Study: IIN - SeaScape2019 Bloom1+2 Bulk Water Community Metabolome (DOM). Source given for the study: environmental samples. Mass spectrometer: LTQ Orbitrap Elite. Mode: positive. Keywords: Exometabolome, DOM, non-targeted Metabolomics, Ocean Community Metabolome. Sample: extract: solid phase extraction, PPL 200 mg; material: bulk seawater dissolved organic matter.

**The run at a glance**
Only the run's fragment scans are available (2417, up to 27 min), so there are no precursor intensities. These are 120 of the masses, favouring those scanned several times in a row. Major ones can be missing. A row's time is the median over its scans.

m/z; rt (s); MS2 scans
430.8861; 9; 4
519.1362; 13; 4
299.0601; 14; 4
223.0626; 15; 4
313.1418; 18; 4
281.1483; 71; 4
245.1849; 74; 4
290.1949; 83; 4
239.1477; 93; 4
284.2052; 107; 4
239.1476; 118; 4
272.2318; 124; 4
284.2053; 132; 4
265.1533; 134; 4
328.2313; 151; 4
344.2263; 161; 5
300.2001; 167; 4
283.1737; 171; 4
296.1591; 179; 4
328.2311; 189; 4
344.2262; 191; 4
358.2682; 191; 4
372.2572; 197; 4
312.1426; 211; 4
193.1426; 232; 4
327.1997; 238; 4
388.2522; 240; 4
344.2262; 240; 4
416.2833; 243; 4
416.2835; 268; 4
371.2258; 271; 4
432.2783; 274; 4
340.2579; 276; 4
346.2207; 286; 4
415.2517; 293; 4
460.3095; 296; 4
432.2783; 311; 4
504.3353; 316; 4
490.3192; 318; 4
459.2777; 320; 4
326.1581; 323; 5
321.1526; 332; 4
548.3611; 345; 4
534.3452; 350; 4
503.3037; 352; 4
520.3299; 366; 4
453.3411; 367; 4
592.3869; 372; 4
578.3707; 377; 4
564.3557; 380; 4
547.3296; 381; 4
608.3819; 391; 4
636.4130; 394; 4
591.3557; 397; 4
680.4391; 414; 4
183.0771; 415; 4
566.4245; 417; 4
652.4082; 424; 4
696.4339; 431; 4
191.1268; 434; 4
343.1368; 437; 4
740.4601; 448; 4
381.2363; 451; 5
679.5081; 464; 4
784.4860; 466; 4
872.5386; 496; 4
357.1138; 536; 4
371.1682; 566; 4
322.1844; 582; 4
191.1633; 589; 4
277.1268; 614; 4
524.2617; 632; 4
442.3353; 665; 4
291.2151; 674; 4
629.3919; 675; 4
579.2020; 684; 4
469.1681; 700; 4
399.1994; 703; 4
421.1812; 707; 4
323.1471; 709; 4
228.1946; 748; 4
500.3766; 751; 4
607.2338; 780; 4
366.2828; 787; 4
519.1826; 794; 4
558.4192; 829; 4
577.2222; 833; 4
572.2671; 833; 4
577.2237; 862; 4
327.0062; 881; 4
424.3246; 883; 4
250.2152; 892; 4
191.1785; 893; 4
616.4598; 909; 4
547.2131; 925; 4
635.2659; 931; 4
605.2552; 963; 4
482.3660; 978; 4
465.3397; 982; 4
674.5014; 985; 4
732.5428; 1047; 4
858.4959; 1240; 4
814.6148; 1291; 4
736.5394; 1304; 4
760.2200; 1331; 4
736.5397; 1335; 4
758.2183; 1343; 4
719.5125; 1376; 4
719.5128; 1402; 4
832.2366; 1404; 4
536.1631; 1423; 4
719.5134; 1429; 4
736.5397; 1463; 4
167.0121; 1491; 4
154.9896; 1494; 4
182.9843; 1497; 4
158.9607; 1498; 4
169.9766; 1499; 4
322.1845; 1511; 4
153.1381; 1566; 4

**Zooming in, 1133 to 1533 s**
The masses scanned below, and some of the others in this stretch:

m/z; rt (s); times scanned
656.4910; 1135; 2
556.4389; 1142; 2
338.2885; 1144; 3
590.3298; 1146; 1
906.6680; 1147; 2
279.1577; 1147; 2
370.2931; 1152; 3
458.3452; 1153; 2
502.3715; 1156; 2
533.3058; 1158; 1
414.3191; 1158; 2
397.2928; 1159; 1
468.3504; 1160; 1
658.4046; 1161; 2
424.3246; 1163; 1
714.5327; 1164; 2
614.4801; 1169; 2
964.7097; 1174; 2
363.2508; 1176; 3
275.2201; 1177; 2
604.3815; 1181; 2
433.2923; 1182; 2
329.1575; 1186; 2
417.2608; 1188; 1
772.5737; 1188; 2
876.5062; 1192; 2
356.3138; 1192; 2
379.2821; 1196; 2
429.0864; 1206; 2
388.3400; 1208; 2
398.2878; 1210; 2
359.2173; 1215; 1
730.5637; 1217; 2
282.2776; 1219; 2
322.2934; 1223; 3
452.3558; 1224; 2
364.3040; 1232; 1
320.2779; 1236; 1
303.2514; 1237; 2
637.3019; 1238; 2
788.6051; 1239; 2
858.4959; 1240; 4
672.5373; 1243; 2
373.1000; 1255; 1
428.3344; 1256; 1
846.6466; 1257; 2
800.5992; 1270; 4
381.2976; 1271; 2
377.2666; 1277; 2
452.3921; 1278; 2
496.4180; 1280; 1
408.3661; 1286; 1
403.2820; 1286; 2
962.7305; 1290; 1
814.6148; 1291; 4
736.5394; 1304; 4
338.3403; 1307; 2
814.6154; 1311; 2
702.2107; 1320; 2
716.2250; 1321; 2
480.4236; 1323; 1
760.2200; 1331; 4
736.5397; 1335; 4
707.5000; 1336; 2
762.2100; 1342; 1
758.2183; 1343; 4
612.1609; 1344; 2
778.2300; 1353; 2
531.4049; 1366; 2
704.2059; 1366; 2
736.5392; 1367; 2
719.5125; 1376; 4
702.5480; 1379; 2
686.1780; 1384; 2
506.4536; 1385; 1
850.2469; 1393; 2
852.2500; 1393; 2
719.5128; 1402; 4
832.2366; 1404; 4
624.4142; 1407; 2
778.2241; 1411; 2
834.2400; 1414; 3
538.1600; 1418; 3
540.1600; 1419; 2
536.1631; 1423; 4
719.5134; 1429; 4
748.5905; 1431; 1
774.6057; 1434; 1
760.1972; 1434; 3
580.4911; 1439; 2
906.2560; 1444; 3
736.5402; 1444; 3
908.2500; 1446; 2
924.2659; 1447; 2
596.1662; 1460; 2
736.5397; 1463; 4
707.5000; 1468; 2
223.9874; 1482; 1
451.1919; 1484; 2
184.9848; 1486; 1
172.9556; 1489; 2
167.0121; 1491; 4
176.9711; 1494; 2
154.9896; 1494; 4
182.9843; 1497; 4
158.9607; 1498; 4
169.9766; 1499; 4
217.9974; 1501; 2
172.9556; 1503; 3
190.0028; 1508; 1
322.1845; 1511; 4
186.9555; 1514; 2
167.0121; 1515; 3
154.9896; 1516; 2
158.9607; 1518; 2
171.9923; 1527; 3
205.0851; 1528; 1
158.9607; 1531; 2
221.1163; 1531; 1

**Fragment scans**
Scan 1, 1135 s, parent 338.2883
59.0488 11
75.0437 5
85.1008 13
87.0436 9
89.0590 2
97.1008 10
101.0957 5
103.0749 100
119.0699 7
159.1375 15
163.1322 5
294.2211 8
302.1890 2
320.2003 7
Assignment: Small ions: 163.1322 C8H19O3+, 119.0699 C5H11O3+, 103.0749 C5H11O2+, 97.1008 C7H13+, 87.0436 C4H7O2+, 85.1008 C6H13+, 59.0488 C3H7O+.

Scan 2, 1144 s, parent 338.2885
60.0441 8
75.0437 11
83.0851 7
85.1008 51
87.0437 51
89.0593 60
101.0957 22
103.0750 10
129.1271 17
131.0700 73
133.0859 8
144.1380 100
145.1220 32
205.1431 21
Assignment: Small ions: 133.0859 C6H13O3+, 131.0700 C6H11O3+, 129.1271 C8H17O+, 103.0750 C5H11O2+, 101.0957 C6H13O+, 89.0593 C4H9O2+, 87.0437 C4H7O2+, 85.1008 C6H13+, 83.0851 C6H11+, 75.0437 C3H7O2+, 60.0441 C2H6NO+. Often a marker: 89.0593 (polyethylene glycol unit); isomers are possible.

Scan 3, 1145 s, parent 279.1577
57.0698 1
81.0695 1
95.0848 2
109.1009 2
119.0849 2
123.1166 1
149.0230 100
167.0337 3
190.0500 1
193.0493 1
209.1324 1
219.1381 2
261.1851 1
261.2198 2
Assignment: [M+H]+ of C16H22O4; a weak lead is Dibutyl phthalate, CCCCOC(=O)c1ccccc1C(=O)OCCCC or something close to it. Estimated probability 0.51. Class: Benzene and substituted derivatives.
Peaks: 149.0230 = C8H5O3+

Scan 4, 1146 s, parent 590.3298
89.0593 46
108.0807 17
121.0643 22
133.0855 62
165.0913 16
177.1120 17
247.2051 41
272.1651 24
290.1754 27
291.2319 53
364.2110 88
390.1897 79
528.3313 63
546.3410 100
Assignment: C32H48NO9+; most likely C32H47NO9 as [M+H]+. No structure assigned. Estimated probability 0.79.
Peaks: 108.0807 = C7H10N+; 121.0643 = C8H9O+; 165.0913 = C10H13O2+; 247.2051 = C17H27O+; 364.2110 = C20H30NO5+; 390.1897 = C21H28NO6+; 528.3313 = C31H46NO6+ (loss of CH2O3); 546.3410 = C31H48NO7+ (loss of CO2)

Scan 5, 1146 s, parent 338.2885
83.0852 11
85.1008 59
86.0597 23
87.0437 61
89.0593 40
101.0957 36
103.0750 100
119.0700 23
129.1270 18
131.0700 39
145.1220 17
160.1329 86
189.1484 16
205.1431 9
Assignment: Small ions: 131.0700 C6H11O3+, 129.1270 C8H17O+, 119.0700 C5H11O3+, 103.0750 C5H11O2+, 101.0957 C6H13O+, 89.0593 C4H9O2+, 87.0437 C4H7O2+, 86.0597 C4H8NO+, 85.1008 C6H13+, 83.0852 C6H11+. Often a marker: 89.0593 (polyethylene glycol unit); isomers are possible.

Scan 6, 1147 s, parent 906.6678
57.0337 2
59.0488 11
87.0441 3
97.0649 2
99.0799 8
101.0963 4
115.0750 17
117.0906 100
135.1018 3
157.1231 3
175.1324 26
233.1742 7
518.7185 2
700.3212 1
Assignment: [M+NH4]+ of C45H92O16, probably CC(O)COC(C)COC(C)COC(C)COC(C)COC(C)COC(C)COC(C)COC(C)COC(C)COC(C)COC(C)COC(C)COC(C)COC(C)CO. Estimated probability 0.76. Class: Organooxygen compounds.
Ranked candidates for C45H92O16 [M+NH4]+: CC(O)COC(C)COC(C)COC(C)COC(C)COC(C)COC(C)COC(C)COC(C)COC(C)COC(C)COC(C)COC(C)COC(C)COC(C)CO: 76%; not listed: 24%
Peaks: 59.0488 = C3H7O+; 99.0799 = C6H11O+; 115.0750 = C6H11O2+; 117.0906 = C6H13O2+; 175.1324 = C9H19O3+; 233.1742 = C12H25O4+

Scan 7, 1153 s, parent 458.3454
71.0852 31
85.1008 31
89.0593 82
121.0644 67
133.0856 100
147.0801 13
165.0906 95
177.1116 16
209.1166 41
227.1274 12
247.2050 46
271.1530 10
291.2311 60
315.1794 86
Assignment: C25H48NO6+; most likely C25H44O6 as [M+NH4]+. No structure assigned. Estimated probability 0.99. Class: Benzene and substituted derivatives.
Ranked candidates for C25H44O6 [M+NH4]+: CCCCCCC(C)(C)c1ccc(OCCOCCOCCOCCOCCO)cc1: 28%; CCCCCCCCCc1ccc(OCCOCCOCCOCCOCCO)cc1: 14%; not listed: 58%
Peaks: 71.0852 = C5H11+; 85.1008 = C6H13+; 121.0644 = C8H9O+; 147.0801 = C10H11O+; 165.0906 = C10H13O2+; 209.1166 = C12H17O3+; 227.1274 = C12H19O4+; 247.2050 = C17H27O+; 271.1530 = C14H23O5+; 315.1794 = C16H27O6+

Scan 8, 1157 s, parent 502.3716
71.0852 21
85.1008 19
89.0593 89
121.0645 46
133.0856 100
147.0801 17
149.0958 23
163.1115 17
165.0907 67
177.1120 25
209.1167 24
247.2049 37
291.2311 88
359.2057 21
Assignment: C27H52NO7+; most likely C27H48O7 as [M+NH4]+. No structure assigned. Estimated probability 0.98. Class: Benzene and substituted derivatives.
Ranked candidates for C27H48O7 [M+NH4]+: CCCCCCC(C)(C)c1ccc(OCCOCCOCCOCCOCCOCCO)cc1: 21%; CCCCCCCCCc1ccc(OCCOCCOCCOCCOCCOCCO)cc1: 14%; not listed: 65%
Peaks: 71.0852 = C5H11+; 85.1008 = C6H13+; 121.0645 = C8H9O+; 147.0801 = C10H11O+; 149.0958 = C10H13O+; 163.1115 = C11H15O+; 165.0907 = C10H13O2+; 209.1167 = C12H17O3+; 247.2049 = C17H27O+; 359.2057 = C18H31O7+

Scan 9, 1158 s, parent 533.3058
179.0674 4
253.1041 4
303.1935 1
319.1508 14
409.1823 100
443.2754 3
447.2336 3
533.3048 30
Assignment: C28H46NaO8+; most likely C28H46O8 as [M+Na]+. No structure assigned. This ion alone may not settle the call. Estimated probability 0.82.
Peaks: 253.1041 = C11H18NaO5+; 319.1508 = C16H24NaO5+; 409.1823 = C19H30NaO8+; 533.3048 = precursor

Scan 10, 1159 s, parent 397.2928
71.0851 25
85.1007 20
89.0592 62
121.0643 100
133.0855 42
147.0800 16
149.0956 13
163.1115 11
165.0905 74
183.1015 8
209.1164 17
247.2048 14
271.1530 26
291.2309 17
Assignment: [M+H]+ of C23H40O5; a weak lead is nonoxynol 4, CCCCCCCCCc1ccc(OCCOCCOCCOCCO)cc1 or something close to it. Estimated probability 0.51. Class: Phenol ethers.
Ranked candidates for C23H40O5 [M+H]+: nonoxynol 4, CCCCCCCCCc1ccc(OCCOCCOCCOCCO)cc1: 34%; CCCCCCC(C)(C)c1ccc(OCCOCCOCCOCCO)cc1: 10%; not listed: 56%
Peaks: 71.0851 = C5H11+; 85.1007 = C6H13+; 121.0643 = C8H9O+; 147.0800 = C10H11O+; 149.0956 = C10H13O+; 163.1115 = C11H15O+; 165.0905 = C10H13O2+; 183.1015 = C10H15O3+; 209.1164 = C12H17O3+; 247.2048 = C17H27O+; 271.1530 = C14H23O5+; 291.2309 = C19H31O2+

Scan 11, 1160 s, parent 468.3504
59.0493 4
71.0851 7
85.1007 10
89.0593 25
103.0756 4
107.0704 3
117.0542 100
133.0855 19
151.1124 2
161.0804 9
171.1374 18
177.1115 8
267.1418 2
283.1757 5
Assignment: Likely CCCCCCCCCCOCCOCCOCCOCCOCCOCC(=O)OC or a close isomer (C23H46O8, [M+NH4]+). Estimated probability 0.73. Class: Carboxylic acids and derivatives.
Peaks: 71.0851 = C5H11+; 85.1007 = C6H13+; 89.0593 = C4H9O2+; 117.0542 = C5H9O3+; 133.0855 = C6H13O3+; 161.0804 = C7H13O4+; 171.1374 = C10H19O2+; 177.1115 = C8H17O4+

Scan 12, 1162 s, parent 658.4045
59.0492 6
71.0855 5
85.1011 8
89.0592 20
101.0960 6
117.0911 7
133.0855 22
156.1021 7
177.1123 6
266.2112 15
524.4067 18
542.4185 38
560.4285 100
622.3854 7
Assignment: Neutral losses: H3PO4 to 560.4285. Small ions: 133.0855 C6H13O3+, 101.0960 C6H13O+, 89.0592 C4H9O2+, 85.1011 C6H13+, 71.0855 C5H11+, 59.0492 C3H7O+. Often a marker: 133.0855 (polyethylene glycol unit), 89.0592 (polyethylene glycol unit); isomers are possible.

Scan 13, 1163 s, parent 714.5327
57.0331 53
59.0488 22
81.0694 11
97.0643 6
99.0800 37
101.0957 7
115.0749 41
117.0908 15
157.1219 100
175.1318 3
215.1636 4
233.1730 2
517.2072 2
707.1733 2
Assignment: Best ion formula, uncertain: C36H76NO12+. Estimated probability 0.57.
Ranked candidates for C36H72O12 [M+NH4]+: C=CCOCC(C)OCC(C)OCC(C)OCC(C)OCC(C)OCC(C)OCC(C)OCC(C)OCC(C)OCC(C)OCC(C)O (in silico): 14%; not listed: 86%
Peaks: 57.0331 = C3H5O+; 59.0488 = C3H7O+; 81.0694 = C6H9+; 97.0643 = C6H9O+; 99.0800 = C6H11O+; 101.0957 = C6H13O+; 115.0749 = C6H11O2+; 117.0908 = C6H13O2+; 157.1219 = C9H17O2+

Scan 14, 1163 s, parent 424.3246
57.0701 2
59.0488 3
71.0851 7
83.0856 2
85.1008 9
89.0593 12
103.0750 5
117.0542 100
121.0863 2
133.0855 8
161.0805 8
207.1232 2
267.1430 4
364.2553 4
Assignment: Likely CCCCCCCCCCOCCOCCOCCOCCOCC(=O)OC or a close isomer (C21H42O7, [M+NH4]+). Estimated probability 0.71. Class: Carboxylic acids and derivatives.
Peaks: 71.0851 = C5H11+; 85.1008 = C6H13+; 89.0593 = C4H9O2+; 103.0750 = C5H11O2+; 117.0542 = C5H9O3+; 133.0855 = C6H13O3+; 161.0805 = C7H13O4+

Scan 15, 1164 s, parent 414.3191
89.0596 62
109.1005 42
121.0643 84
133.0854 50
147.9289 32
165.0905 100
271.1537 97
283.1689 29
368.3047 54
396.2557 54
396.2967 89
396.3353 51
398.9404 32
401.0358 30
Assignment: Elutes with scan 10, and the two masses fit one molecule, C23H40O5, as [M+H]+ there and [M+NH4]+ here. The ion is then C23H44NO5+.

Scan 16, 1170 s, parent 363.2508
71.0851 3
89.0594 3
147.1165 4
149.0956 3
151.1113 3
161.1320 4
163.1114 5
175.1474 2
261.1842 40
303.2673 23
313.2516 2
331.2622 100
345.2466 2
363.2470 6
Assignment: The ion is C22H35O4+.

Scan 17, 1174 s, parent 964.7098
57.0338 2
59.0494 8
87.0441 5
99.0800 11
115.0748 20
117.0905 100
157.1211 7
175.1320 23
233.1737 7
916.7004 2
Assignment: [M+NH4]+ of C48H98O17, probably CC(O)COC(C)COC(C)COC(C)COC(C)COC(C)COC(C)COC(C)COC(C)COC(C)COC(C)COC(C)COC(C)COC(C)COC(C)COC(C)CO. Estimated probability 0.75. Class: Organooxygen compounds.
Ranked candidates for C48H98O17 [M+NH4]+: CC(O)COC(C)COC(C)COC(C)COC(C)COC(C)COC(C)COC(C)COC(C)COC(C)COC(C)COC(C)COC(C)COC(C)COC(C)COC(C)CO: 75%; not listed: 25%
Peaks: 59.0494 = C3H7O+; 87.0441 = C4H7O2+; 99.0800 = C6H11O+; 115.0748 = C6H11O2+; 117.0905 = C6H13O2+; 157.1211 = C9H17O2+; 175.1320 = C9H19O3+; 233.1737 = C12H25O4+

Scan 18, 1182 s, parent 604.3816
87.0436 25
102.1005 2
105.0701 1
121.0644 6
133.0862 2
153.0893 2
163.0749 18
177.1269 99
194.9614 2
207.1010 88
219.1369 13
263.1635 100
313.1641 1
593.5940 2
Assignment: [M+NH4]+ of C34H50O8, probably Cc1cc(CCC(=O)OCCOCCOCCOC(=O)CCc2cc(C)c(O)c(C(C)(C)C)c2)cc(C(C)(C)C)c1O. Estimated probability 0.84. Class: Benzene and substituted derivatives.
Ranked candidates for C34H50O8 [M+NH4]+: Cc1cc(CCC(=O)OCCOCCOCCOC(=O)CCc2cc(C)c(O)c(C(C)(C)C)c2)cc(C(C)(C)C)c1O: 84%; not listed: 16%
Peaks: 87.0436 = C4H7O2+; 121.0644 = C8H9O+; 163.0749 = C10H11O2+; 177.1269 = C12H17O+ (piece *Cc1cc(C)c(O)c(C(C)(C)C)c1); 207.1010 = C12H15O3+; 219.1369 = C14H19O2+ (piece *C(=O)CCc1cc(C)c(O)c(C(C)(C)C)c1); 263.1635 = C16H23O3+ (piece *CCOC(=O)CCc1cc(C)c(O)c(C(C)(C)C)c1)

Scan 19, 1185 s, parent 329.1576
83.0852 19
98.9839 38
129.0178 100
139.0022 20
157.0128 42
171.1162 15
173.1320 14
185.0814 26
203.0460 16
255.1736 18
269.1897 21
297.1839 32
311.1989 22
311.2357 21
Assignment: Best ion formula, uncertain: C16H25O7+. A better scan would help confirm this. Estimated probability 0.80.
Peaks: 83.0852 = C6H11+; 129.0178 = C5H5O4+; 157.0128 = C6H5O5+; 171.1162 = C13H15+; 173.1320 = C13H17+

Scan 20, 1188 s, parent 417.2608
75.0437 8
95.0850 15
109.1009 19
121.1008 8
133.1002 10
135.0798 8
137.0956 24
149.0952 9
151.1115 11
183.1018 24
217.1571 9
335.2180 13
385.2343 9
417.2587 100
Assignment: Neutral losses: CH4O to 385.2343. Small ions: 151.1115 C10H15O+, 149.0952 C10H13O+, 137.0956 C9H13O+, 135.0798 C9H11O+, 121.1008 C9H13+, 109.1009 C8H13+, 95.0850 C7H11+, 75.0437 C3H7O2+.

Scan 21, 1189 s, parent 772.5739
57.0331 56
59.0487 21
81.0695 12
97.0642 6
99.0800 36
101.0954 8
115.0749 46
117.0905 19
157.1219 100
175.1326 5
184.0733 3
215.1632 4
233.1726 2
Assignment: C39H82NO13+; most likely C39H78O13 as [M+NH4]+. No structure assigned. Estimated probability 0.82.
Ranked candidates for C39H78O13 [M+NH4]+: C=CCOCC(C)OCC(C)OCC(C)OCC(C)OCC(C)OCC(C)OCC(C)OCC(C)OCC(C)OCC(C)OCC(C)OCC(C)O (in silico): 13%; C=CCOC(C)COC(C)COC(C)COC(C)COC(C)COC(C)COC(C)COC(C)COC(C)COC(C)COC(C)COC(C)CO (in silico): 6%; not listed: 81%
Peaks: 57.0331 = C3H5O+; 59.0487 = C3H7O+; 81.0695 = C6H9+; 97.0642 = C6H9O+; 99.0800 = C6H11O+; 101.0954 = C6H13O+; 115.0749 = C6H11O2+; 117.0905 = C6H13O2+; 157.1219 = C9H17O2+; 175.1326 = C9H19O3+

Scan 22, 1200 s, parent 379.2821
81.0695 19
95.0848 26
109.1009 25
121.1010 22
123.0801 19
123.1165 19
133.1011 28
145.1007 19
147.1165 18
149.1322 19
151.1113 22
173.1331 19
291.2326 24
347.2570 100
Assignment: C23H39O4+; most likely C23H38O4 as [M+H]+. No structure assigned. Estimated probability 0.85.
Ranked candidates for C23H38O4 [M+H]+: Meteneprost, C=C1CC(O)C(C=CC(O)C(C)(C)CCCC)C1CC=CCCCC(=O)O: 15%; COC(OC)C1(C)CC23CCC4C(C)(C(=O)O)CCCC4(C)C2CCC1C3: 5%; COC1(OC)CCC2(C)C(CCC3C2CCC2(C)C(OC(C)=O)CCC32)C1: 4%; not listed: 76%
Peaks: 81.0695 = C6H9+; 95.0848 = C7H11+; 109.1009 = C8H13+; 121.1010 = C9H13+; 123.0801 = C8H11O+; 123.1165 = C9H15+; 133.1011 = C10H13+; 145.1007 = C11H13+; 147.1165 = C11H15+; 149.1322 = C11H17+; 151.1113 = C10H15O+; 347.2570 = C22H35O3+ (loss of CH4O)

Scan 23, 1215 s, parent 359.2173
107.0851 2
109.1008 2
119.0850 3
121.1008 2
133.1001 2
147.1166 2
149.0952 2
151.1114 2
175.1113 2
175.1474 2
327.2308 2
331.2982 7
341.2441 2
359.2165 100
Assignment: Best ion formula, uncertain: C20H32NaO4+. Estimated probability 0.66.
Peaks: 107.0851 = C8H11+; 109.1008 = C8H13+; 119.0850 = C9H11+; 121.1008 = C9H13+; 133.1001 = C10H13+; 147.1166 = C11H15+; 149.0952 = C10H13O+; 151.1114 = C10H15O+; 175.1113 = C12H15O+; 175.1474 = C13H19+; 359.2165 = precursor

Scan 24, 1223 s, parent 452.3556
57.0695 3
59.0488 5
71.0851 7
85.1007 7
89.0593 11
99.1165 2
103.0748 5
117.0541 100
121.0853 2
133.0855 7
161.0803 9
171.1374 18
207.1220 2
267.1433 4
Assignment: [M+NH4]+ of C23H46O7; a weak lead is CCCCCCCCCCCCOCCOCCOCCOCCOCC(=O)OC or something close to it. Estimated probability 0.60.
Peaks: 59.0488 = C3H7O+; 71.0851 = C5H11+; 85.1007 = C6H13+; 89.0593 = C4H9O2+; 103.0748 = C5H11O2+; 117.0541 = C5H9O3+; 133.0855 = C6H13O3+; 161.0803 = C7H13O4+; 171.1374 = C10H19O2+

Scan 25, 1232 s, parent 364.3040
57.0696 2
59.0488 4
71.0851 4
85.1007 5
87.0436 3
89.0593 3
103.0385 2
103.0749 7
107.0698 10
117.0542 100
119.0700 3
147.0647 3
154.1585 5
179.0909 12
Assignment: [M+NH4]+ of C19H38O5; a weak lead is methyl 2-[2-(2-dodecoxyethoxy)ethoxy]acetate, CCCCCCCCCCCCOCCOCCOCC(=O)OC or something close to it. Estimated probability 0.54.
Peaks: 59.0488 = C3H7O+; 85.1007 = C6H13+; 103.0749 = C5H11O2+; 107.0698 = C4H11O3+; 117.0542 = C5H9O3+; 154.1585 = C10H20N+; 179.0909 = C7H15O5+

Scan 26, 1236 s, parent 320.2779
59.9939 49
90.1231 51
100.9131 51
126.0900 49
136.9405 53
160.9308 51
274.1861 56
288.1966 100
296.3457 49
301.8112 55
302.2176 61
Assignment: The ion is C17H38NO4+. This ion alone may not settle the call.

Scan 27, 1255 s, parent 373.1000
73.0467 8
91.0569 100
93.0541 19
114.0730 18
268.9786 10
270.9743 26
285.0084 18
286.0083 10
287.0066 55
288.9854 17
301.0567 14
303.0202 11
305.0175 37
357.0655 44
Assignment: Small ions: 93.0541 C3H9O3+.

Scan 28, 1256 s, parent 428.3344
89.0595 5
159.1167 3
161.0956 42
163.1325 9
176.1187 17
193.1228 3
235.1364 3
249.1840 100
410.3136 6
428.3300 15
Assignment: Tentative formulas, best first: C24H46NO5+, score 0.47. Small ions: 163.1325 C8H19O3+, 89.0595 C4H9O2+.

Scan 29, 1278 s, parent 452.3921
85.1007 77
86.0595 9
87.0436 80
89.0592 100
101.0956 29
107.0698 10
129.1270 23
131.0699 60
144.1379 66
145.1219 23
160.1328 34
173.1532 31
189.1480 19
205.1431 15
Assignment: Best ion formula, uncertain: C24H54NO6+. This spectrum alone may not be enough to confirm it. Estimated probability 0.60.
Peaks: 85.1007 = C6H13+; 87.0436 = C4H7O2+; 101.0956 = C6H13O+; 107.0698 = C4H11O3+; 129.1270 = C8H17O+; 131.0699 = C6H11O3+; 145.1219 = C8H17O2+; 160.1328 = C8H18NO2+; 173.1532 = C10H21O2+; 189.1480 = C10H21O3+; 205.1431 = C10H21O4+

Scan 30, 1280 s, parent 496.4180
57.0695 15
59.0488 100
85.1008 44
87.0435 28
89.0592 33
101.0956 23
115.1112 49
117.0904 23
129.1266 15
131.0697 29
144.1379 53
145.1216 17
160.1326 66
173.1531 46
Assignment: Best ion formula, uncertain: C26H58NO7+. This spectrum alone may not be enough to confirm it. Estimated probability 0.65.
Peaks: 57.0695 = C4H9+; 59.0488 = C3H7O+; 85.1008 = C6H13+; 87.0435 = C4H7O2+; 101.0956 = C6H13O+; 115.1112 = C7H15O+; 117.0904 = C6H13O2+; 129.1266 = C8H17O+; 131.0697 = C6H11O3+; 145.1216 = C8H17O2+; 160.1326 = C8H18NO2+; 173.1531 = C10H21O2+

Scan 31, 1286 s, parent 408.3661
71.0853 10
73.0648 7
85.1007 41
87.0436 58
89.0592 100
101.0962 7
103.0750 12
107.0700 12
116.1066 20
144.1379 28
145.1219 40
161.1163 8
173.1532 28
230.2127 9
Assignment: Best ion formula, uncertain: C22H50NO5+. Estimated probability 0.58.
Peaks: 71.0853 = C5H11+; 73.0648 = C4H9O+; 85.1007 = C6H13+; 87.0436 = C4H7O2+; 101.0962 = C6H13O+; 103.0750 = C5H11O2+; 107.0700 = C4H11O3+; 145.1219 = C8H17O2+; 161.1163 = C8H17O3+; 173.1532 = C10H21O2+

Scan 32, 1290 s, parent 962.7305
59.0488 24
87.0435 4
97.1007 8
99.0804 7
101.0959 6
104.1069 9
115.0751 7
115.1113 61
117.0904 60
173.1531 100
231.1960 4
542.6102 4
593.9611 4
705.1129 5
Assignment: Best ion formula, uncertain: C49H104NO16+. Estimated probability 0.50.
Ranked candidates for C49H100O16 [M+NH4]+: CCCCOCC(C)OCC(C)OCC(C)OCC(C)OCC(C)OCC(C)OCC(C)OCC(C)OCC(C)OCC(C)OCC(C)OCC(C)OCC(C)OCC(C)OCC(C)O (in silico): 13%; not listed: 87%
Peaks: 59.0488 = C3H7O+; 87.0435 = C4H7O2+; 97.1007 = C7H13+; 99.0804 = C6H11O+; 101.0959 = C6H13O+; 115.0751 = C6H11O2+; 115.1113 = C7H15O+; 117.0904 = C6H13O2+; 173.1531 = C10H21O2+

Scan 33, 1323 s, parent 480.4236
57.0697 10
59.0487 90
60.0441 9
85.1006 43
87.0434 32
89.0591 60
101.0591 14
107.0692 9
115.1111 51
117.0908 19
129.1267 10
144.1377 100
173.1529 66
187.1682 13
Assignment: Small ions: 173.1529 C10H21O2+, 144.1377 C8H18NO+, 129.1267 C8H17O+, 117.0908 C6H13O2+, 115.1111 C7H15O+, 101.0591 C5H9O2+, 89.0591 C4H9O2+, 87.0434 C4H7O2+, 85.1006 C6H13+, 60.0441 C2H6NO+, 59.0487 C3H7O+, 57.0697 C4H9+. Often a marker: 89.0591 (polyethylene glycol unit); isomers are possible.

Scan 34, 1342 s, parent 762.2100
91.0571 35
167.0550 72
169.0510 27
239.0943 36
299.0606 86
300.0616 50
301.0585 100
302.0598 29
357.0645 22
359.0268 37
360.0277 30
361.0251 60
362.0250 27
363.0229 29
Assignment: No annotation.

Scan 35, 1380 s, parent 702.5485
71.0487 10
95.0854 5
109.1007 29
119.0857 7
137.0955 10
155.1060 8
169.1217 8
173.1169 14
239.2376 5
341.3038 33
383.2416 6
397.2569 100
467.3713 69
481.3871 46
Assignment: C39H76NO9+; most likely C39H72O9 as [M+NH4]+. No structure assigned. Estimated probability 0.90.
Peaks: 71.0487 = C4H7O+; 95.0854 = C7H11+; 109.1007 = C8H13+; 119.0857 = C9H11+; 137.0955 = C9H13O+; 155.1060 = C9H15O2+; 169.1217 = C10H17O2+; 173.1169 = C9H17O3+; 341.3038 = C21H41O3+; 383.2416 = C21H35O6+; 467.3713 = C28H51O5+; 481.3871 = C29H53O5+

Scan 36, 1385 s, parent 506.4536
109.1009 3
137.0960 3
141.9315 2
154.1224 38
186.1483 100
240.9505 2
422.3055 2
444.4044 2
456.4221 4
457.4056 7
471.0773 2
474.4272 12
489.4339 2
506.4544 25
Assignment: C32H60NO3+; most likely C32H59NO3 as [M+H]+. No structure assigned. Estimated probability 0.89.
Ranked candidates for C32H59NO3 [M+H]+: CCCCCCCCC=CCCCCCCCCCCCC(=O)NCC1(CC(=O)OC)CCCCC1 (in silico): 20%; not listed: 80%
Peaks: 154.1224 = C9H16NO+; 186.1483 = C10H20NO2+; 506.4544 = precursor

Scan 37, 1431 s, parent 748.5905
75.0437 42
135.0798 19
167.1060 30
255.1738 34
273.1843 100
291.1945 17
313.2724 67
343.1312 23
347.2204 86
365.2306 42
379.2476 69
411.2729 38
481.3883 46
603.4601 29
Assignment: Tentative formulas, best first: C41H82NO10+, score 0.53. If C41H82NO10+: assigned product ions: 411.2729 C23H39O6+, 379.2476 C22H35O5+, 365.2306 C21H33O5+, 347.2204 C21H31O4+, 313.2724 C19H37O3+, 291.1945 C18H27O3+, 273.1843 C18H25O2+, 255.1738 C18H23O+, 167.1060 C10H15O2+, 135.0798 C9H11O+, 75.0437 C3H7O2+.

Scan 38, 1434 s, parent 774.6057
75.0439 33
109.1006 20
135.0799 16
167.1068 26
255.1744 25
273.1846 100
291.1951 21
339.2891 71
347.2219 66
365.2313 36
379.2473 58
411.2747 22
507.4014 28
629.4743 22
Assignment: Small ions: 135.0799 C9H11O+, 109.1006 C8H13+, 75.0439 C3H7O2+.

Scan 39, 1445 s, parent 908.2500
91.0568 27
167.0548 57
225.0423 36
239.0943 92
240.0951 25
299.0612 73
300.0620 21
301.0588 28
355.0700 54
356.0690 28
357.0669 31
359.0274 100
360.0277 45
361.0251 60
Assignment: Likely siloxane background ion. Estimated probability 0.95.

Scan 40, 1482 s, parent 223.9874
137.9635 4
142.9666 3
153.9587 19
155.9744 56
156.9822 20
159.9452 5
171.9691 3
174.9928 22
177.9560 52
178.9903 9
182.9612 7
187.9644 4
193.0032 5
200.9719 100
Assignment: Likely inorganic or metal-containing ion. Estimated probability 0.80.

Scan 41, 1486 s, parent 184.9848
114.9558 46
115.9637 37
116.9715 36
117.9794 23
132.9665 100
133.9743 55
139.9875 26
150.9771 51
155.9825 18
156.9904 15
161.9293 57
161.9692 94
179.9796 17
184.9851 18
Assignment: Likely inorganic or metal-containing ion. Estimated probability 0.80.

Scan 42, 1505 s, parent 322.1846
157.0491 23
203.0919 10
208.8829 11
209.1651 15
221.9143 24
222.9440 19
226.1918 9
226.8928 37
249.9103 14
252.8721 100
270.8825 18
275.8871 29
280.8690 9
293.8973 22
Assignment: No annotation.

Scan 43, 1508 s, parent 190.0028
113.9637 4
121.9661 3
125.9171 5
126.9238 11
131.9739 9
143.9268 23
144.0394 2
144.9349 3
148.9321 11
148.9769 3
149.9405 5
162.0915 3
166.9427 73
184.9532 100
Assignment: Likely inorganic or metal-containing ion. Estimated probability 0.80.

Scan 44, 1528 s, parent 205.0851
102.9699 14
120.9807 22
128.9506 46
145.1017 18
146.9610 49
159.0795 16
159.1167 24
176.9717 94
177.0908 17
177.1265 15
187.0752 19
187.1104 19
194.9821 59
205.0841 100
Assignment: The ion is C12H13O3+. This ion alone may not settle the call.

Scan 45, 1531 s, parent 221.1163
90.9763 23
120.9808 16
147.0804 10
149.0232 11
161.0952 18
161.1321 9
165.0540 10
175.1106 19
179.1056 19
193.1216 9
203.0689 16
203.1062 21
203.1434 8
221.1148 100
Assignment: Neutral losses: H2O to 203.1062, C2H2O to 179.1056, CH2O2 to 175.1106, C2H4O2 to 161.0952. Small ions: 161.1321 C12H17+, 161.0952 C11H13O+.

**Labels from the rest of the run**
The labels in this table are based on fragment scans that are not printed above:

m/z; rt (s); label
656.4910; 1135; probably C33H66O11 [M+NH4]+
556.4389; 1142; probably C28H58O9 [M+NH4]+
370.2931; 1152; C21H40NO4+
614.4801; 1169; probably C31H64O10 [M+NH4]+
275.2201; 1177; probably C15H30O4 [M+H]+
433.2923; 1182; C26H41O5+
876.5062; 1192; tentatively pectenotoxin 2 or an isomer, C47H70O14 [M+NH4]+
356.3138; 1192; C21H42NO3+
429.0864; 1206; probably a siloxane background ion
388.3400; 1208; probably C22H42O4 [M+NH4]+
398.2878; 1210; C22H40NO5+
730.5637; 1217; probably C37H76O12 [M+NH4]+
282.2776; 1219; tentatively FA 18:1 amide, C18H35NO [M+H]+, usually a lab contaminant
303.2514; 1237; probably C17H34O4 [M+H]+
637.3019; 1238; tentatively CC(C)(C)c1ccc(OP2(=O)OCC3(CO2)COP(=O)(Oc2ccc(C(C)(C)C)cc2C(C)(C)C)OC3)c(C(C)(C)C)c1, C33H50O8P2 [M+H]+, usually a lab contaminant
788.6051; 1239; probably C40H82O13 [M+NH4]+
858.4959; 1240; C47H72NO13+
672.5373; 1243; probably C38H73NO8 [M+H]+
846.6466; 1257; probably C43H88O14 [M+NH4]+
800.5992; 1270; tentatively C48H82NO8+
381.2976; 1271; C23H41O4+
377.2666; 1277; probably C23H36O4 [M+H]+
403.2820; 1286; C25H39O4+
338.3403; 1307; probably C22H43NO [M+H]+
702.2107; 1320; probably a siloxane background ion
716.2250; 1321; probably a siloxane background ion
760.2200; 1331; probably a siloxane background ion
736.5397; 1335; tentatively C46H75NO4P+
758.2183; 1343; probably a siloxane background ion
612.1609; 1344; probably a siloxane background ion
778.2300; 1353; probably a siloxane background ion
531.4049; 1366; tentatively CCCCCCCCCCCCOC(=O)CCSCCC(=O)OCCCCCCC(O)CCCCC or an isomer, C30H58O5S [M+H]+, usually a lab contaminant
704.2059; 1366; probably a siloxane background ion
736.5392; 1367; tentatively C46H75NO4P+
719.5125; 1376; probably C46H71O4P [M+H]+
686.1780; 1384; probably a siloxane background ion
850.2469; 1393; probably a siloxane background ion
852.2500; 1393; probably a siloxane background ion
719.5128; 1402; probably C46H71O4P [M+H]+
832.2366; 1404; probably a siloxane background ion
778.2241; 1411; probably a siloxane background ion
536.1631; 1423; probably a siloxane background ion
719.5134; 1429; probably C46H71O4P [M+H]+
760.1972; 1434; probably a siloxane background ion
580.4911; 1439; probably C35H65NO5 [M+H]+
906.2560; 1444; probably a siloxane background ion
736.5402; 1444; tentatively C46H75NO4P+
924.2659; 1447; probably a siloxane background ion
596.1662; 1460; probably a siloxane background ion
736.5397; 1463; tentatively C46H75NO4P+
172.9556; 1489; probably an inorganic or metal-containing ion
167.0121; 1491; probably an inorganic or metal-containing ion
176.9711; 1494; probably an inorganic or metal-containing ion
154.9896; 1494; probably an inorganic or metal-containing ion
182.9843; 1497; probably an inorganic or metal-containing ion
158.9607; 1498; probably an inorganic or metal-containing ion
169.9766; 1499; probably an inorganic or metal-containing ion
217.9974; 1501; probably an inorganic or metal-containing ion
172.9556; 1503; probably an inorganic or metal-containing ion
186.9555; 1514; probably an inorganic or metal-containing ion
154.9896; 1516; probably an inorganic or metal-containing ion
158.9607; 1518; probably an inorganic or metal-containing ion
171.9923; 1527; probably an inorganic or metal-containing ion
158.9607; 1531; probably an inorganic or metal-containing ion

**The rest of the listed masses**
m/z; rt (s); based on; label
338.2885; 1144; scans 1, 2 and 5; unassigned
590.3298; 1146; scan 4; probably C32H47NO9 [M+H]+
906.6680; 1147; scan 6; likely CC(O)COC(C)COC(C)COC(C)COC(C)COC(C)COC(C)COC(C)COC(C)COC(C)COC(C)COC(C)COC(C)COC(C)COC(C)CO, C45H92O16 [M+NH4]+, usually a lab contaminant
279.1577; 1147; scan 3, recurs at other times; tentatively Dibutyl phthalate or an isomer, C16H22O4 [M+H]+, usually a lab contaminant (perhaps background, or a peak's tail)
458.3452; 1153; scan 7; probably C25H44O6 [M+NH4]+
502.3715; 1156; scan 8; probably C27H48O7 [M+NH4]+
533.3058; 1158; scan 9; probably C28H46O8 [M+Na]+
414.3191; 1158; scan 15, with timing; probably [M+NH4]+ of the molecule that gives 397.2928 (tentatively nonoxynol 4 or an isomer), usually a lab contaminant
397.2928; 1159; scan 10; tentatively nonoxynol 4 or an isomer, C23H40O5 [M+H]+, usually a lab contaminant
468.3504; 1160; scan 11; likely CCCCCCCCCCOCCOCCOCCOCCOCCOCC(=O)OC or an isomer, C23H46O8 [M+NH4]+, usually a lab contaminant
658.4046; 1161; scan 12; unassigned
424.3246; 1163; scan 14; likely CCCCCCCCCCOCCOCCOCCOCCOCC(=O)OC or an isomer, C21H42O7 [M+NH4]+, usually a lab contaminant
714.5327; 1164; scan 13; tentatively C36H76NO12+
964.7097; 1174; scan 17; likely CC(O)COC(C)COC(C)COC(C)COC(C)COC(C)COC(C)COC(C)COC(C)COC(C)COC(C)COC(C)COC(C)COC(C)COC(C)COC(C)CO, C48H98O17 [M+NH4]+, usually a lab contaminant
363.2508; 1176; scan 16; probably C22H35O4+
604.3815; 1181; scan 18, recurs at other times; likely Cc1cc(CCC(=O)OCCOCCOCCOC(=O)CCc2cc(C)c(O)c(C(C)(C)C)c2)cc(C(C)(C)C)c1O, C34H50O8 [M+NH4]+, usually a lab contaminant (perhaps background, or a peak's tail)
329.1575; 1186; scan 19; tentatively C16H25O7+
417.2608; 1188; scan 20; unassigned
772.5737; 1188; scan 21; probably C39H78O13 [M+NH4]+
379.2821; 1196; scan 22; probably C23H38O4 [M+H]+
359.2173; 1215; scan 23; tentatively C20H32NaO4+
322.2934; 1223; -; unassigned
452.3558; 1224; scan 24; tentatively CCCCCCCCCCCCOCCOCCOCCOCCOCC(=O)OC or an isomer, C23H46O7 [M+NH4]+, usually a lab contaminant
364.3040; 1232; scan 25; tentatively methyl 2-[2-(2-dodecoxyethoxy)ethoxy]acetate or an isomer, C19H38O5 [M+NH4]+, usually a lab contaminant
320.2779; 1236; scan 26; probably C17H38NO4+
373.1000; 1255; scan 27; unassigned
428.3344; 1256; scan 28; unassigned
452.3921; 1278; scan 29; tentatively C24H54NO6+
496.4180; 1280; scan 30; tentatively C26H58NO7+
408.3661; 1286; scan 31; tentatively C22H50NO5+
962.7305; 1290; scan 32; tentatively C49H104NO16+
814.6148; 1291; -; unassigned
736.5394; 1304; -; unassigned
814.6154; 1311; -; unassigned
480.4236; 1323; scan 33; unassigned
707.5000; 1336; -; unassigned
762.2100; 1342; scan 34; unassigned
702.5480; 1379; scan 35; probably C39H72O9 [M+NH4]+
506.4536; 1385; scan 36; probably C32H59NO3 [M+H]+
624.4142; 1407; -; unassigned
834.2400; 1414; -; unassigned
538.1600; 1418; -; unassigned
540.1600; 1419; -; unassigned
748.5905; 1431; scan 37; unassigned
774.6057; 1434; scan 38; unassigned
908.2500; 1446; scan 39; probably a siloxane background ion
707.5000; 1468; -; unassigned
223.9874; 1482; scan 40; probably an inorganic or metal-containing ion
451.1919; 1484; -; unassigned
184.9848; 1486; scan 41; probably an inorganic or metal-containing ion
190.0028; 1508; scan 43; probably an inorganic or metal-containing ion
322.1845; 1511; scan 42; unassigned
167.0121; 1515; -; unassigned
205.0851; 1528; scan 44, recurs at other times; probably C12H13O3+ (perhaps background, or a peak's tail)
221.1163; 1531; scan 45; unassigned

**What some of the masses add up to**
- At 1159 s, 2 masses probably come from one molecule, tentatively nonoxynol 4 or an isomer (C23H40O5), usually a lab contaminant: 397.2928 [M+H]+ and 414.3191 [M+NH4]+.